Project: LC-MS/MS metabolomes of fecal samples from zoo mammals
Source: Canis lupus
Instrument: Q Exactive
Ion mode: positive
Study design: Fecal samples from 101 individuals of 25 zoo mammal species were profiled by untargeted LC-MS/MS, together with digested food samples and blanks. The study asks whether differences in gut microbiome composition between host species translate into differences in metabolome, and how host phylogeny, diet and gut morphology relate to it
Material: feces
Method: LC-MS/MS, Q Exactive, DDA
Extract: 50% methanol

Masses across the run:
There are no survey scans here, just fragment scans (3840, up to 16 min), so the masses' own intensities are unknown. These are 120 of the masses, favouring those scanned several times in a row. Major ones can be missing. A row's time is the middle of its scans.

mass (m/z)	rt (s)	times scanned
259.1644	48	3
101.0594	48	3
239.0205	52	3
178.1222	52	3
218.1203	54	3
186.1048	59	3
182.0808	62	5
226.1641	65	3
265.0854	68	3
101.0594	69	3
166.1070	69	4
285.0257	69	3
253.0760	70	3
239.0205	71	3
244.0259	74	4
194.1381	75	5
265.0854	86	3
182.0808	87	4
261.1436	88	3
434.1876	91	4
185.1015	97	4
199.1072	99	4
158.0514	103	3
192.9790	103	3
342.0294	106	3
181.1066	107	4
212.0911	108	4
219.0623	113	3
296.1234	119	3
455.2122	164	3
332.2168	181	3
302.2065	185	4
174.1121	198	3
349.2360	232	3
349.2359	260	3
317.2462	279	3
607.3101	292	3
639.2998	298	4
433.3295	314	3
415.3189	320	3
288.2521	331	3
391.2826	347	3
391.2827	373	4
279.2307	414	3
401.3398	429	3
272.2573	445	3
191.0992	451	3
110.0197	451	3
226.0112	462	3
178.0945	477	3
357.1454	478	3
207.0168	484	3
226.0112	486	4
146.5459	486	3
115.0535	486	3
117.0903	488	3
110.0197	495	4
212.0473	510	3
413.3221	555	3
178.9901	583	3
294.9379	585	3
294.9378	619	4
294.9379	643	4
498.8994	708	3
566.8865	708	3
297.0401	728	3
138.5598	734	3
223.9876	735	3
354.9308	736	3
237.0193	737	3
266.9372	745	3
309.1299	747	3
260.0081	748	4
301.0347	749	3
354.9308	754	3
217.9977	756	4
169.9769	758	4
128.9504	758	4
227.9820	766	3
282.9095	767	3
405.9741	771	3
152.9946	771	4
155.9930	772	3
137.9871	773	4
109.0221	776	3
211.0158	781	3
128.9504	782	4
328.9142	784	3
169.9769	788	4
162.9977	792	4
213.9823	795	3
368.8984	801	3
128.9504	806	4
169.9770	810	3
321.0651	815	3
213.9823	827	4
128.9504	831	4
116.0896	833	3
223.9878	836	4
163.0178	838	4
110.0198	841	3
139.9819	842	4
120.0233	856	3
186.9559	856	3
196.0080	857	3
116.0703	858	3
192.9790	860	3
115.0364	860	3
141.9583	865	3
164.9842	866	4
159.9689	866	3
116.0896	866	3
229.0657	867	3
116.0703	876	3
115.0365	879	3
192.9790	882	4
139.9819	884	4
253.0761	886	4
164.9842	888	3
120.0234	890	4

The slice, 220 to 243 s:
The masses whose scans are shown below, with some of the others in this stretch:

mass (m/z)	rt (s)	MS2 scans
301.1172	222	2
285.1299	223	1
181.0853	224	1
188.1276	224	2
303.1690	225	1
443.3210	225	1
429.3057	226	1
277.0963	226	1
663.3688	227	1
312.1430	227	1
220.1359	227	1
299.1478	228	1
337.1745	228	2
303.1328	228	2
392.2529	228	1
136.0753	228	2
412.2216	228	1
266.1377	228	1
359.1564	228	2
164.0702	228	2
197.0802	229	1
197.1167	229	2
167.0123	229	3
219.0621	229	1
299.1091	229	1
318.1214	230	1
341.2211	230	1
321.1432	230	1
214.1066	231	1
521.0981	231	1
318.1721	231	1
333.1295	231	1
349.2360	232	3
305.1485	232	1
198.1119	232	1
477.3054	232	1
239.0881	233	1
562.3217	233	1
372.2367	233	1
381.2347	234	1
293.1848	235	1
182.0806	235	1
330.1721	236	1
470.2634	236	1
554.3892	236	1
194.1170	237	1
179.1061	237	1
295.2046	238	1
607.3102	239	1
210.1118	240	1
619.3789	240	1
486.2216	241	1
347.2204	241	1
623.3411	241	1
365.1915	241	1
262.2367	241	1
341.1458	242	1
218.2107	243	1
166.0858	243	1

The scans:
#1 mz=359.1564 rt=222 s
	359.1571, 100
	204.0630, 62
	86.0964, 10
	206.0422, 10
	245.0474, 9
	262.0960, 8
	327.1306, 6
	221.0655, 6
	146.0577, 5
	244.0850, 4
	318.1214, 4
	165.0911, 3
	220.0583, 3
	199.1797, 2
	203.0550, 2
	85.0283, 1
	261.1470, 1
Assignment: Ion formula probably C17H24N2NaO5+. Estimated probability 0.62.
Fragment ions: 86.0964 C5H12N+; 146.0577 C7H9NNaO+; 165.0911 C10H13O2+; 204.0630 C9H11NNaO3+; 206.0422 C8H9NNaO4+; 220.0583 C9H11NNaO4+; 327.1306 C16H20N2NaO4+ (CH4O lost); 359.1571 C17H24N2NaO5+ precursor

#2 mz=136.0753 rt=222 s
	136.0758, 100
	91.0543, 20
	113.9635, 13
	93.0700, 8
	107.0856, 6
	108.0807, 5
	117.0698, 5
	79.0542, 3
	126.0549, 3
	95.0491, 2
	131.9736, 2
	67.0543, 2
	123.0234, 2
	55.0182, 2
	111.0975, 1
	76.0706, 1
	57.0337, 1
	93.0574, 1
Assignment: Ion formula C8H10NO+; adduct and structure open. Estimated probability 1.00.
Fragment ions: 55.0182 C3H3O+ (C5H7N lost); 57.0337 C3H5O+ (C5H5N lost); 67.0543 C5H7+ (C3H3NO lost); 79.0542 C6H7+ (C2H3NO lost); 91.0543 C7H7+ (CH3NO lost); 93.0700 C7H9+ (HNCO lost); 95.0491 C6H7O+ (C2H3N lost); 108.0807 C7H10N+ (CO lost); 136.0758 C8H10NO+ precursor

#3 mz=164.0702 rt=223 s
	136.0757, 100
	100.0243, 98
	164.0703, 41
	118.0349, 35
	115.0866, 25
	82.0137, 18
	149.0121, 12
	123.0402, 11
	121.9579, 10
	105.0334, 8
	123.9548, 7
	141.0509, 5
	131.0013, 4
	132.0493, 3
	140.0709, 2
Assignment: Ion formula C9H10NO2+; adduct and structure open. This ion alone may not settle the call. Much of the strong signal is not assigned to this ion.

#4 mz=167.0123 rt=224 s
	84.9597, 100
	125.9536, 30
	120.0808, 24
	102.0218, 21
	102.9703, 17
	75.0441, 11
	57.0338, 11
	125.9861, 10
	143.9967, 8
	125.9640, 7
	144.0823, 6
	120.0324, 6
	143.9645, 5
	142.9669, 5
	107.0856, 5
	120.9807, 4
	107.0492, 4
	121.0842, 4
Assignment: Probably not a sample metabolite as such: calcium adduct ion, CaC5H7N2O2+. A better scan would help confirm this. Estimated probability 0.84.

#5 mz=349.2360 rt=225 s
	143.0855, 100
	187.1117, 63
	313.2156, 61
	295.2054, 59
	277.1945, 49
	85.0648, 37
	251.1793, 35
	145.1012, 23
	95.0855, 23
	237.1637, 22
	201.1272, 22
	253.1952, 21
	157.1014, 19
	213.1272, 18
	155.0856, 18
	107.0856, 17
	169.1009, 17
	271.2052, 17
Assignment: C21H33O4+; most likely C21H32O4 as [M+H]+. No structure assigned. Estimated probability 0.87.
Fragment ions: 85.0648 C5H9O+; 95.0855 C7H11+; 107.0856 C8H11+; 143.0855 C11H11+; 145.1012 C11H13+; 155.0856 C12H11+; 157.1014 C12H13+; 169.1009 C13H13+; 187.1117 C13H15O+; 201.1272 C14H17O+; 237.1637 C18H21+; 251.1793 C19H23+; 253.1952 C19H25+; 271.2052 C19H27O+ (C2H6O3 lost); 277.1945 C21H25+; 295.2054 C21H27O+ (3 H2O lost); 313.2156 C21H29O2+ (2 H2O lost)
Possible structures for C21H32O4 [M+H]+ (probability): 0.12 CC(=O)C1CCC2C3CC(O)C4=CC(O)CCC4(C)C3C(O)CC12C; 0.06 CC(=O)C1CCC2(O)C3CC=C4CC(O)CCC4(C)C3CC(O)C12C; 0.05 CC(=O)C1CCC2C3C(O)C=C4CC(O)CCC4(C)C3C(O)CC12C; 0.04 CC(=O)C1C(O)CC2C3CC=C4CC(O)CCC4(C)C3C(O)CC21C; 0.73 not listed

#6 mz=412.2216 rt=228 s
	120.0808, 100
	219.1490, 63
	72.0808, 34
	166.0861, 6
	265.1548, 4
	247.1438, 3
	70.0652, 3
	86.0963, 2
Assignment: C23H30N3O4+; most likely C23H29N3O4 as [M+H]+. No structure assigned. Estimated probability 1.00.
Fragment ions: 72.0808 C4H10N+; 120.0808 C8H10N+; 166.0861 C9H12NO2+; 219.1490 C13H19N2O+

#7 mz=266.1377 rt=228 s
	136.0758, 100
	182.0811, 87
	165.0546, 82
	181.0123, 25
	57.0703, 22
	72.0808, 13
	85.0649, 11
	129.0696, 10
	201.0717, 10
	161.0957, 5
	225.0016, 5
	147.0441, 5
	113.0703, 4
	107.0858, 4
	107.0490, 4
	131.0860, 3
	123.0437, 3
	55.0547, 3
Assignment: Ion formula C14H20NO4+; adduct and structure open. Estimated probability 1.00. Likely class: Carboxylic acids and derivatives.
Fragment ions: 57.0703 C4H9+; 72.0808 C4H10N+; 85.0649 C5H9O+; 129.0696 C10H9+; 136.0758 C8H10NO+; 147.0441 C9H7O2+; 161.0957 C11H13O+; 165.0546 C9H9O3+; 182.0811 C9H12NO3+ (C5H8O lost)

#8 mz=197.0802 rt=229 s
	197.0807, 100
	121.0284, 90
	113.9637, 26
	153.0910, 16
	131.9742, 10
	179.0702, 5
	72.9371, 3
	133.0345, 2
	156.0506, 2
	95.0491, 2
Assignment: Ion formula probably C10H13O4+. Estimated probability 0.57.
Fragment ions: 121.0284 C7H5O2+ (C3H8O2 lost); 153.0910 C9H13O2+ (CO2 lost); 179.0702 C10H11O3+ (H2O lost); 197.0807 C10H13O4+ precursor

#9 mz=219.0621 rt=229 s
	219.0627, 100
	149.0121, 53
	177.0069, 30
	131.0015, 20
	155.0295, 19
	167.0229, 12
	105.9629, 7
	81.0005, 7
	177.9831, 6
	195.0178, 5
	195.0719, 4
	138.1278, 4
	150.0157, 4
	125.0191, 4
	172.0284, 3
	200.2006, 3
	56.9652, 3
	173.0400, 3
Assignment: Ion formula probably C10H12NaO4+. This ion alone may not settle the call. Much of the strong signal is not assigned to this ion.

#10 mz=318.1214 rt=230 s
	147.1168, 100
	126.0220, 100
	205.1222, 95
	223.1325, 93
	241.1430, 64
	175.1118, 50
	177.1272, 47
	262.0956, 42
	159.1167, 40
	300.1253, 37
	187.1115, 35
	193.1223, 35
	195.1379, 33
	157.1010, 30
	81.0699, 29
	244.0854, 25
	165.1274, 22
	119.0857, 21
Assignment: Low-mass fragments fit 165.1274 C11H17O+, 159.1167 C12H15+, 157.1010 C12H13+, 147.1168 C11H15+, 119.0857 C9H11+, 81.0699 C6H9+.

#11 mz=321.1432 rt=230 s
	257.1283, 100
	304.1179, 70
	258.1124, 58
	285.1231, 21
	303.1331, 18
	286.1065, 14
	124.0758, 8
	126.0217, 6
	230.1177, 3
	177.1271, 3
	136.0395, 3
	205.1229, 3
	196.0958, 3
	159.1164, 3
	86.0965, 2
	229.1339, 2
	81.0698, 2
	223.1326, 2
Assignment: Ion formula C16H21N2O5+; adduct and structure open. Estimated probability 1.00.
Fragment ions: 124.0758 C7H10NO+; 257.1283 C15H17N2O2+ (CH2O2 + H2O lost); 258.1124 C15H16NO3+ (CH5NO2 lost); 285.1231 C16H17N2O3+ (2 H2O lost); 286.1065 C16H16NO4+ (H2O + NH3 lost); 303.1331 C16H19N2O4+ (H2O lost); 304.1179 C16H18NO5+ (NH3 lost)

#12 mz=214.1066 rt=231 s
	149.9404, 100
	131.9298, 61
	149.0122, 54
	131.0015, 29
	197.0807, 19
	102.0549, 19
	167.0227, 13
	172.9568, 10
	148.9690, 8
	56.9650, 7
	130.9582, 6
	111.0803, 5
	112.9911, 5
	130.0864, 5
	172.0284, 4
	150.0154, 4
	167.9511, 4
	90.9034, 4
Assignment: Ion formula probably C10H16NO4+. Much of the strong signal is not assigned to this ion.

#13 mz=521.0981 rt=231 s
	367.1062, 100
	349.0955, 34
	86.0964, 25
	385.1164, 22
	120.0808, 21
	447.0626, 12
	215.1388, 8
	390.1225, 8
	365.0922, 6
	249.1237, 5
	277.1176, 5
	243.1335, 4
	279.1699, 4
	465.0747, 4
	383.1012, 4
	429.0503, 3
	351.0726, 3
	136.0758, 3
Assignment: Low-mass fragments fit 120.0808 C8H10N+, 86.0964 C5H12N+. Tentative formulas, best first: C18H25N4O10S2+ 0.10.

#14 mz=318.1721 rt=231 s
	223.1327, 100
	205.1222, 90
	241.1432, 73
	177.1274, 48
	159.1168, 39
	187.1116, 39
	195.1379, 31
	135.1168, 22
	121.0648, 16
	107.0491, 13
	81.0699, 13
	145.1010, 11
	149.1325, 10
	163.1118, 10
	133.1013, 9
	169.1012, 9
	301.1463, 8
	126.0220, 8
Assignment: Tentative formulas, best first: C15H28NO4S+ 0.75. If C15H28NO4S+: peaks explained: 301.1463 C15H25O4S+, 241.1432 C13H21O4+, 223.1327 C13H19O3+, 205.1222 C13H17O2+, 195.1379 C12H19O2+, 187.1116 C13H15O+, 177.1274 C12H17O+, 169.1012 C13H13+, 163.1118 C11H15O+, 159.1168 C12H15+, 149.1325 C11H17+, 145.1010 C11H13+, 135.1168 C10H15+, 133.1013 C10H13+, 126.0220 C2H8NO3S+, 121.0648 C8H9O+, 107.0491 C7H7O+, 81.0699 C6H9+.

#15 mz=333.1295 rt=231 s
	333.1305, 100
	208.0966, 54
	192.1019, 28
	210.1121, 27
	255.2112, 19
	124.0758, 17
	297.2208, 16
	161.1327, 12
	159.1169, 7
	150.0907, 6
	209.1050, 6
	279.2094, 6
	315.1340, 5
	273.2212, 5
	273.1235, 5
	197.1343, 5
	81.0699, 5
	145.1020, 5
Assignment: Low-mass fragments fit 161.1327 C12H17+, 159.1169 C12H15+, 124.0758 C7H10NO+, 81.0699 C6H9+.

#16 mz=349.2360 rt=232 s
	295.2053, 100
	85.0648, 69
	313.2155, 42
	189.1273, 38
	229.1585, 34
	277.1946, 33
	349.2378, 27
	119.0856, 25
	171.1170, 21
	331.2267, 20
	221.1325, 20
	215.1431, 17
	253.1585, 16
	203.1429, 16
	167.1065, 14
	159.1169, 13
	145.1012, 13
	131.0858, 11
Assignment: Ion formula C21H33O4+; adduct and structure open. Estimated probability 1.00.
Fragment ions: 85.0648 C5H9O+; 119.0856 C9H11+; 131.0858 C10H11+; 145.1012 C11H13+; 159.1169 C12H15+; 167.1065 C10H15O2+; 171.1170 C13H15+; 189.1273 C13H17O+; 203.1429 C14H19O+; 215.1431 C15H19O+; 229.1585 C16H21O+; 253.1585 C18H21O+; 277.1946 C21H25+; 295.2053 C21H27O+ (3 H2O lost); 313.2155 C21H29O2+ (2 H2O lost); 331.2267 C21H31O3+ (H2O lost); 349.2378 C21H33O4+ precursor

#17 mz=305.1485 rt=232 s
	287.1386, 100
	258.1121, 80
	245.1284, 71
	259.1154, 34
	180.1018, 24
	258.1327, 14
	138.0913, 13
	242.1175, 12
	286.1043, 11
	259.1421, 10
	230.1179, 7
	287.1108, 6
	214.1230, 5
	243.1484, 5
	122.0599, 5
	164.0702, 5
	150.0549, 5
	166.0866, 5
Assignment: C16H21N2O4+; most likely C16H20N2O4 as [M+H]+. No structure assigned. Estimated probability 0.91.
Fragment ions: 122.0599 C7H8NO+; 138.0913 C8H12NO+; 150.0549 C8H8NO2+; 164.0702 C9H10NO2+; 166.0866 C9H12NO2+; 180.1018 C10H14NO2+; 214.1230 C14H16NO+ (C2H5NO3 lost); 230.1179 C14H16NO2+ (C2H5NO2 lost); 242.1175 C15H16NO2+ (CH5NO2 lost); 243.1484 C15H19N2O+ (CH2O3 lost); 245.1284 C14H17N2O2+ (C2H4O2 lost); 258.1121 C15H16NO3+ (CH5NO lost); 287.1386 C16H19N2O3+ (H2O lost)
Possible structures for C16H20N2O4 [M+H]+ (probability): 0.08 CCC1=C(C=C2NC(=O)C(CCC(=O)O)=C2C)NC(=O)C1C; 0.08 CCC1C(=O)NC(C=C2NC(=O)C(CCC(=O)O)=C2C)=C1C; 0.84 not listed

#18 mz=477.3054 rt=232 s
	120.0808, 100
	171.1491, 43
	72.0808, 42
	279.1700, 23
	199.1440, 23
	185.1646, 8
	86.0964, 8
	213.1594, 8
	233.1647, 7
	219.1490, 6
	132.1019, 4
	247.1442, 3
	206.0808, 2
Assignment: C25H41N4O5+; most likely C25H40N4O5 as [M+H]+. No structure assigned. Estimated probability 0.98. Likely class: Polypeptides.
Fragment ions: 72.0808 C4H10N+; 86.0964 C5H12N+; 120.0808 C8H10N+; 132.1019 C6H14NO2+; 171.1491 C9H19N2O+; 185.1646 C10H21N2O+; 199.1440 C10H19N2O2+; 213.1594 C11H21N2O2+; 219.1490 C13H19N2O+; 233.1647 C14H21N2O+; 279.1700 C15H23N2O3+
Possible structures for C25H40N4O5 [M+H]+ (probability): 0.17 CC(C)CC(NC(=O)C(NC(=O)C(N)C(C)C)C(C)C)C(=O)NC(Cc1ccccc1)C(=O)O (in silico); 0.83 not listed

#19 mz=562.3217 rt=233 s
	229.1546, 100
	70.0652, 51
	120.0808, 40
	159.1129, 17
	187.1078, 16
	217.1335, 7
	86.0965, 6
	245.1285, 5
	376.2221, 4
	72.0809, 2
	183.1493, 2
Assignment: C28H44N5O7+; most likely C28H43N5O7 as [M+H]+. No structure assigned. Estimated probability 1.00. Likely class: Polypeptides.
Fragment ions: 70.0652 C4H8N+; 86.0965 C5H12N+; 120.0808 C8H10N+; 159.1129 C7H15N2O2+; 187.1078 C8H15N2O3+; 217.1335 C13H17N2O+; 229.1546 C11H21N2O3+; 245.1285 C14H17N2O2+

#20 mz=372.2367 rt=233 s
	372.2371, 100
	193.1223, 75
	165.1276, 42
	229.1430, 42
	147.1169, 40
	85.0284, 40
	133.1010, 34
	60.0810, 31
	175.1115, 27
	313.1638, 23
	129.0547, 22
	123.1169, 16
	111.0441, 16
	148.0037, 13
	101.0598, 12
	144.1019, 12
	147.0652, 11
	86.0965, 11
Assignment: acylcarnitine; CAR 12:2;O2; C19H33NO6; [M+H]+. The places of the oxygens and of any double bond are not determined.
Fragment ions: 60.0810 C3H10N+; 85.0284 C4H5O2+; 86.0965 C5H12N+; 101.0598 C5H9O2+; 111.0441 C6H7O2+; 123.1169 C9H15+; 129.0547 C6H9O3+; 133.1010 C10H13+; 144.1019 C7H14NO2+; 147.0652 C6H11O4+; 147.1169 C11H15+; 165.1276 C11H17O+; 175.1115 C12H15O+; 193.1223 C12H17O2+; 229.1430 C12H21O4+; 313.1638 C16H25O6+ (C3H9N lost); 372.2371 C19H34NO6+ precursor

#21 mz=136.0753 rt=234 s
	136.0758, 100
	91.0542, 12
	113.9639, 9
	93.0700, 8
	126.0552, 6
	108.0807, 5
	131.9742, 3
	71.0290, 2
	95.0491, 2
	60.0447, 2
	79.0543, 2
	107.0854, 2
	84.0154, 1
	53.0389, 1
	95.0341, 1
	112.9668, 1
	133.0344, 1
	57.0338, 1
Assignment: Ion formula C8H10NO+; adduct and structure open. Estimated probability 1.00.
Fragment ions: 53.0389 C4H5+ (C4H5NO lost); 57.0338 C3H5O+ (C5H5N lost); 60.0447 C2H6NO+ (C6H4 lost); 79.0543 C6H7+ (C2H3NO lost); 91.0542 C7H7+ (CH3NO lost); 93.0700 C7H9+ (HNCO lost); 95.0491 C6H7O+ (C2H3N lost); 108.0807 C7H10N+ (CO lost); 136.0758 C8H10NO+ precursor

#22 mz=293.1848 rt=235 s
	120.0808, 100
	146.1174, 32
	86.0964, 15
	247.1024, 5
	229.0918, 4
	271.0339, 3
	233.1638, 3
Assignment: C16H25N2O3+; most likely C16H24N2O3 as [M+H]+. No structure assigned. Estimated probability 0.99. Likely class: Carboxylic acids and derivatives.
Fragment ions: 86.0964 C5H12N+; 120.0808 C8H10N+; 146.1174 C7H16NO2+
Possible structures for C16H24N2O3 [M+H]+ (probability): 0.46 COC(=O)C(CC(C)C)NC(=O)C(N)Cc1ccccc1; 0.07 COC(=O)C(Cc1ccccc1)NC(=O)C(N)CC(C)C; 0.03 CCC(C)C(NC(=O)C(N)Cc1ccccc1)C(=O)OC (in silico); 0.44 not listed

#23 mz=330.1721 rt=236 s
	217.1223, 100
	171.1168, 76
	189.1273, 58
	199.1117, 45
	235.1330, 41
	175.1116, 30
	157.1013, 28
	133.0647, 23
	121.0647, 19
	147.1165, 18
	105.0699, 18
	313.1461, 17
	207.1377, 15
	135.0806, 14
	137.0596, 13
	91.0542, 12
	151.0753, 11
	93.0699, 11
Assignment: C16H28NO4S+; most likely C16H24O4S as [M+NH4]+. No structure assigned. Estimated probability 0.71.
Fragment ions: 91.0542 C7H7+; 93.0699 C7H9+; 105.0699 C8H9+; 121.0647 C8H9O+; 133.0647 C9H9O+; 135.0806 C9H11O+; 137.0596 C8H9O2+; 147.1165 C11H15+; 151.0753 C9H11O2+; 157.1013 C12H13+; 171.1168 C13H15+; 175.1116 C12H15O+; 189.1273 C13H17O+; 199.1117 C14H15O+; 207.1377 C13H19O2+; 217.1223 C14H17O2+; 235.1330 C14H19O3+; 313.1461 C16H25O4S+ (NH3 lost)

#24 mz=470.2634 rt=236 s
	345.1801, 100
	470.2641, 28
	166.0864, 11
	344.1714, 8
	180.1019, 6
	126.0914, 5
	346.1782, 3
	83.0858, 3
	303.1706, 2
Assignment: Ion formula C26H36N3O5+; adduct and structure open. Possibly formed in the source. Estimated probability 0.92.
Fragment ions: 126.0914 C7H12NO+; 166.0864 C9H12NO2+; 180.1019 C10H14NO2+; 345.1801 C19H25N2O4+; 470.2641 C26H36N3O5+ precursor

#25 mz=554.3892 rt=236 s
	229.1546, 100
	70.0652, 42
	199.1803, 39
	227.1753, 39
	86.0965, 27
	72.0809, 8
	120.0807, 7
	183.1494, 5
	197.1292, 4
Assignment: Ion formula C28H52N5O6+; adduct and structure open. Estimated probability 0.98.
Fragment ions: 70.0652 C4H8N+; 72.0809 C4H10N+; 86.0965 C5H12N+; 120.0807 C8H10N+; 183.1494 C10H19N2O+; 199.1803 C11H23N2O+; 227.1753 C12H23N2O2+; 229.1546 C11H21N2O3+

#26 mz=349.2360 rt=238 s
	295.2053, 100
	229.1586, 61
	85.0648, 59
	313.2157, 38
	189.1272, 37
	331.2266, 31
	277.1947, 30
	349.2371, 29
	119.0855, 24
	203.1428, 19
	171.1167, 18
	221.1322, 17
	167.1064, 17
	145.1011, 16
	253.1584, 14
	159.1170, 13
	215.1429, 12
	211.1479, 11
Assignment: Ion formula C21H33O4+; adduct and structure open. Estimated probability 1.00. Likely class: Steroids and steroid derivatives.
Fragment ions: 85.0648 C5H9O+; 119.0855 C9H11+; 145.1011 C11H13+; 159.1170 C12H15+; 167.1064 C10H15O2+; 171.1167 C13H15+; 189.1272 C13H17O+; 203.1428 C14H19O+; 215.1429 C15H19O+; 229.1586 C16H21O+; 253.1584 C18H21O+; 277.1947 C21H25+; 295.2053 C21H27O+ (3 H2O lost); 313.2157 C21H29O2+ (2 H2O lost); 331.2266 C21H31O3+ (H2O lost); 349.2371 C21H33O4+ precursor

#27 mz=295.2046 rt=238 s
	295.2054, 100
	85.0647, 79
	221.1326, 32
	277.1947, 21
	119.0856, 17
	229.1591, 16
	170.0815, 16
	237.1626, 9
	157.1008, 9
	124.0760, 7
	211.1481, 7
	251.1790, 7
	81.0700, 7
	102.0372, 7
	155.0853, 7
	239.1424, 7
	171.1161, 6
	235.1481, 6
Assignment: Ion formula C21H27O+; adduct and structure open. Estimated probability 1.00.
Fragment ions: 81.0700 C6H9+; 85.0647 C5H9O+; 119.0856 C9H11+; 155.0853 C12H11+; 157.1008 C12H13+; 171.1161 C13H15+; 211.1481 C16H19+ (C5H8O lost); 221.1326 C17H17+ (C4H10O lost); 229.1591 C16H21O+ (C5H6 lost); 235.1481 C18H19+ (C3H8O lost); 239.1424 C17H19O+ (C4H8 lost); 251.1790 C19H23+ (C2H4O lost); 277.1947 C21H25+ (H2O lost); 295.2054 C21H27O+ precursor

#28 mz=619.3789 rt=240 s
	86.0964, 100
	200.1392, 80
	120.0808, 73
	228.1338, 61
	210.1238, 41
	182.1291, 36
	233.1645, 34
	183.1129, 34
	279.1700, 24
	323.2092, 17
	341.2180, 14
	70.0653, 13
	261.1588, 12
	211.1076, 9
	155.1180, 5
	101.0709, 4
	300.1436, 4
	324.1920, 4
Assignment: C31H51N6O7+; most likely C31H50N6O7 as [M+H]+. No structure assigned. Estimated probability 0.76.
Fragment ions: 70.0653 C4H8N+; 86.0964 C5H12N+; 101.0709 C4H9N2O+; 120.0808 C8H10N+; 155.1180 C8H15N2O+; 182.1291 C9H16N3O+; 183.1129 C9H15N2O2+; 200.1392 C9H18N3O2+; 210.1238 C10H16N3O2+; 211.1076 C10H15N2O3+; 228.1338 C10H18N3O3+; 233.1645 C14H21N2O+; 261.1588 C15H21N2O2+; 279.1700 C15H23N2O3+; 323.2092 C18H29NO4+•; 341.2180 C16H29N4O4+
Possible structures for C31H50N6O7 [M+H]+ (probability): 0.09 CCC(C)C(N)C(=O)NC(CC(N)=O)C(=O)NC(C(=O)NC(Cc1ccccc1)C(=O)NC(CC(C)C)C(=O)O)C(C)CC (in silico); 0.06 CCC(C)C(NC(=O)C(CC(N)=O)NC(=O)C(N)CC(C)C)C(=O)NC(C(=O)NC(Cc1ccccc1)C(=O)O)C(C)CC (in silico); 0.03 CC(C)CC(NC(=O)C(N)Cc1ccccc1)C(=O)NC(CC(C)C)C(=O)NC(C)C(=O)NCC(=O)NC(C(=O)O)C(C)C; 0.82 not listed

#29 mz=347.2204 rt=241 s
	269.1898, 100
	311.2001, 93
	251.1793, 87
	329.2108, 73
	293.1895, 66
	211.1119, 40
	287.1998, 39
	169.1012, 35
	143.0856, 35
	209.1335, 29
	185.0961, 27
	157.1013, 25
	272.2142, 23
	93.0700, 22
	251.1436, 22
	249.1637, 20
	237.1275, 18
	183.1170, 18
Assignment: Ion formula C21H31O4+; adduct and structure open. Estimated probability 1.00.
Fragment ions: 93.0700 C7H9+; 143.0856 C11H11+; 157.1013 C12H13+; 169.1012 C13H13+; 183.1170 C14H15+; 185.0961 C13H13O+; 249.1637 C19H21+; 251.1436 C18H19O+; 251.1793 C19H23+; 269.1898 C19H25O+ (C2H6O3 lost); 272.2142 C19H28O+•; 287.1998 C19H27O2+ (C2H4O2 lost); 293.1895 C21H25O+ (3 H2O lost); 311.2001 C21H27O2+ (2 H2O lost); 329.2108 C21H29O3+ (H2O lost)

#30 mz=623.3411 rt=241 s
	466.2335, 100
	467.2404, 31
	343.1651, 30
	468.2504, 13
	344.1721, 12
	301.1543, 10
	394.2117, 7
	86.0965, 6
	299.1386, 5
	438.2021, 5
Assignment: Ion formula probably C34H47N4O7+. Estimated probability 0.66.
Fragment ions: 86.0965 C5H12N+; 299.1386 C17H19N2O3+; 301.1543 C17H21N2O3+; 343.1651 C19H23N2O4+; 344.1721 C19H24N2O4+•; 394.2117 C23H28N3O3+; 438.2021 C24H28N3O5+; 466.2335 C26H32N3O5+; 467.2404 C26H33N3O5+•

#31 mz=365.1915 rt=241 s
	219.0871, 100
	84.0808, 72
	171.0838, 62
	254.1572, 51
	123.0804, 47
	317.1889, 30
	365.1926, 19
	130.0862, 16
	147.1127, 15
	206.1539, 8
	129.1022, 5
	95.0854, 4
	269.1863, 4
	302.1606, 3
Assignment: C16H33N2O3S2+; most likely C16H32N2O3S2 as [M+H]+. No structure assigned. Estimated probability 0.78. Likely class: Carboxylic acids and derivatives.
Fragment ions: 84.0808 C5H10N+; 95.0854 C7H11+; 123.0804 C8H11O+; 129.1022 C6H13N2O+; 130.0862 C6H12NO2+; 147.1127 C6H15N2O2+; 171.0838 C9H15OS+; 206.1539 C13H20NO+; 219.0871 C10H19OS2+; 254.1572 C14H24NOS+; 317.1889 C15H29N2O3S+ (CH4S lost); 365.1926 C16H33N2O3S2+ precursor
Possible structures for C16H32N2O3S2 [M+H]+ (probability): 0.18 CSCCC(CCCCC(=O)NCCCCC(N)C(=O)O)SC (in silico); 0.82 not listed

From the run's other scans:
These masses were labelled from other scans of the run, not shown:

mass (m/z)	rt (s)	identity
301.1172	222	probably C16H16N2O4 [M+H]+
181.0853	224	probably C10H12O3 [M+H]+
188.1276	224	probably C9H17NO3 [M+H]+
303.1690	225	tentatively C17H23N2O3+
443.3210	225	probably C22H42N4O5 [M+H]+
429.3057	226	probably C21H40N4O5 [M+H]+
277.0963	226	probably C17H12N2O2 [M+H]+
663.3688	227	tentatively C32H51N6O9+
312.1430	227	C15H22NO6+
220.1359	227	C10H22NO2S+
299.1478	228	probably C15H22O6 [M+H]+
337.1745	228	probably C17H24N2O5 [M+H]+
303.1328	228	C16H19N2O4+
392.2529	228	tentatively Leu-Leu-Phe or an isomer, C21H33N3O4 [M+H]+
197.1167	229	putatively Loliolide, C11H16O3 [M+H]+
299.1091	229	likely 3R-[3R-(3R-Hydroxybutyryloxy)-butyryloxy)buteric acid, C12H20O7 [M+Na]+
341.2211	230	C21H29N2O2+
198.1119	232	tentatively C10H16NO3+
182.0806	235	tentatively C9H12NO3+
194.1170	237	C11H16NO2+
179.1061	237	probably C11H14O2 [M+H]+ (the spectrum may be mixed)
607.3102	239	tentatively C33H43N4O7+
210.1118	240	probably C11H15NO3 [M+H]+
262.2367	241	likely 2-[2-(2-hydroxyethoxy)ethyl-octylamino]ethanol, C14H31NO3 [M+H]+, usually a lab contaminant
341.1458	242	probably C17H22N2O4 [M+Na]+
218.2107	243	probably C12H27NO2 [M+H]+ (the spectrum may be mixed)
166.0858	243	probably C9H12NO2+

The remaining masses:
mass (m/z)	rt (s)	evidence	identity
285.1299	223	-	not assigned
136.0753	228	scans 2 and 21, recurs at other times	C8H10NO+ (perhaps background, or a peak's tail)
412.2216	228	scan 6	probably C23H29N3O4 [M+H]+
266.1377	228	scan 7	C14H20NO4+
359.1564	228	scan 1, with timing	probably [M+Na]+ of the molecule that gives 337.1745 (C17H24N2O5)
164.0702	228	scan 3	probably C9H10NO2+ (the spectrum may be mixed)
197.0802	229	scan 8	tentatively C10H13O4+
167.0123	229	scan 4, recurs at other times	probably a calcium adduct ion (perhaps background, or a peak's tail)
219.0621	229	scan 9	tentatively C10H12NaO4+ (the spectrum may be mixed)
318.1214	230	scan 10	not assigned
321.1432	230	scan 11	C16H21N2O5+
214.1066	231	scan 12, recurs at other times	tentatively C10H16NO4+ (the spectrum may be mixed) (perhaps background, or a peak's tail)
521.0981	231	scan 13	not assigned
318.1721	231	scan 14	not assigned
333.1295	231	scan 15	not assigned
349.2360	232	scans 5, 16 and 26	probably C21H32O4 [M+H]+
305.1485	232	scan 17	probably C16H20N2O4 [M+H]+
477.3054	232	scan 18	probably C25H40N4O5 [M+H]+
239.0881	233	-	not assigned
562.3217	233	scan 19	probably C28H43N5O7 [M+H]+
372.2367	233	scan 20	CAR 12:2;O2, C19H33NO6 [M+H]+
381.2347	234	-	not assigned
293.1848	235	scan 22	probably C16H24N2O3 [M+H]+
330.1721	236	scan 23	probably C16H24O4S [M+NH4]+
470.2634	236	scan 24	probably C26H36N3O5+
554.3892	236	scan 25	C28H52N5O6+
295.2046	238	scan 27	C21H27O+
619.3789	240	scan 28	probably C31H50N6O7 [M+H]+
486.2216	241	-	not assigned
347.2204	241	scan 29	C21H31O4+
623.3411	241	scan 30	tentatively C34H47N4O7+
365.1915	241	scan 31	probably C16H32N2O3S2 [M+H]+

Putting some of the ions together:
- At 228 s, 2 masses probably come from one molecule, C17H24N2O5: 337.1745 [M+H]+ and 359.1564 [M+Na]+.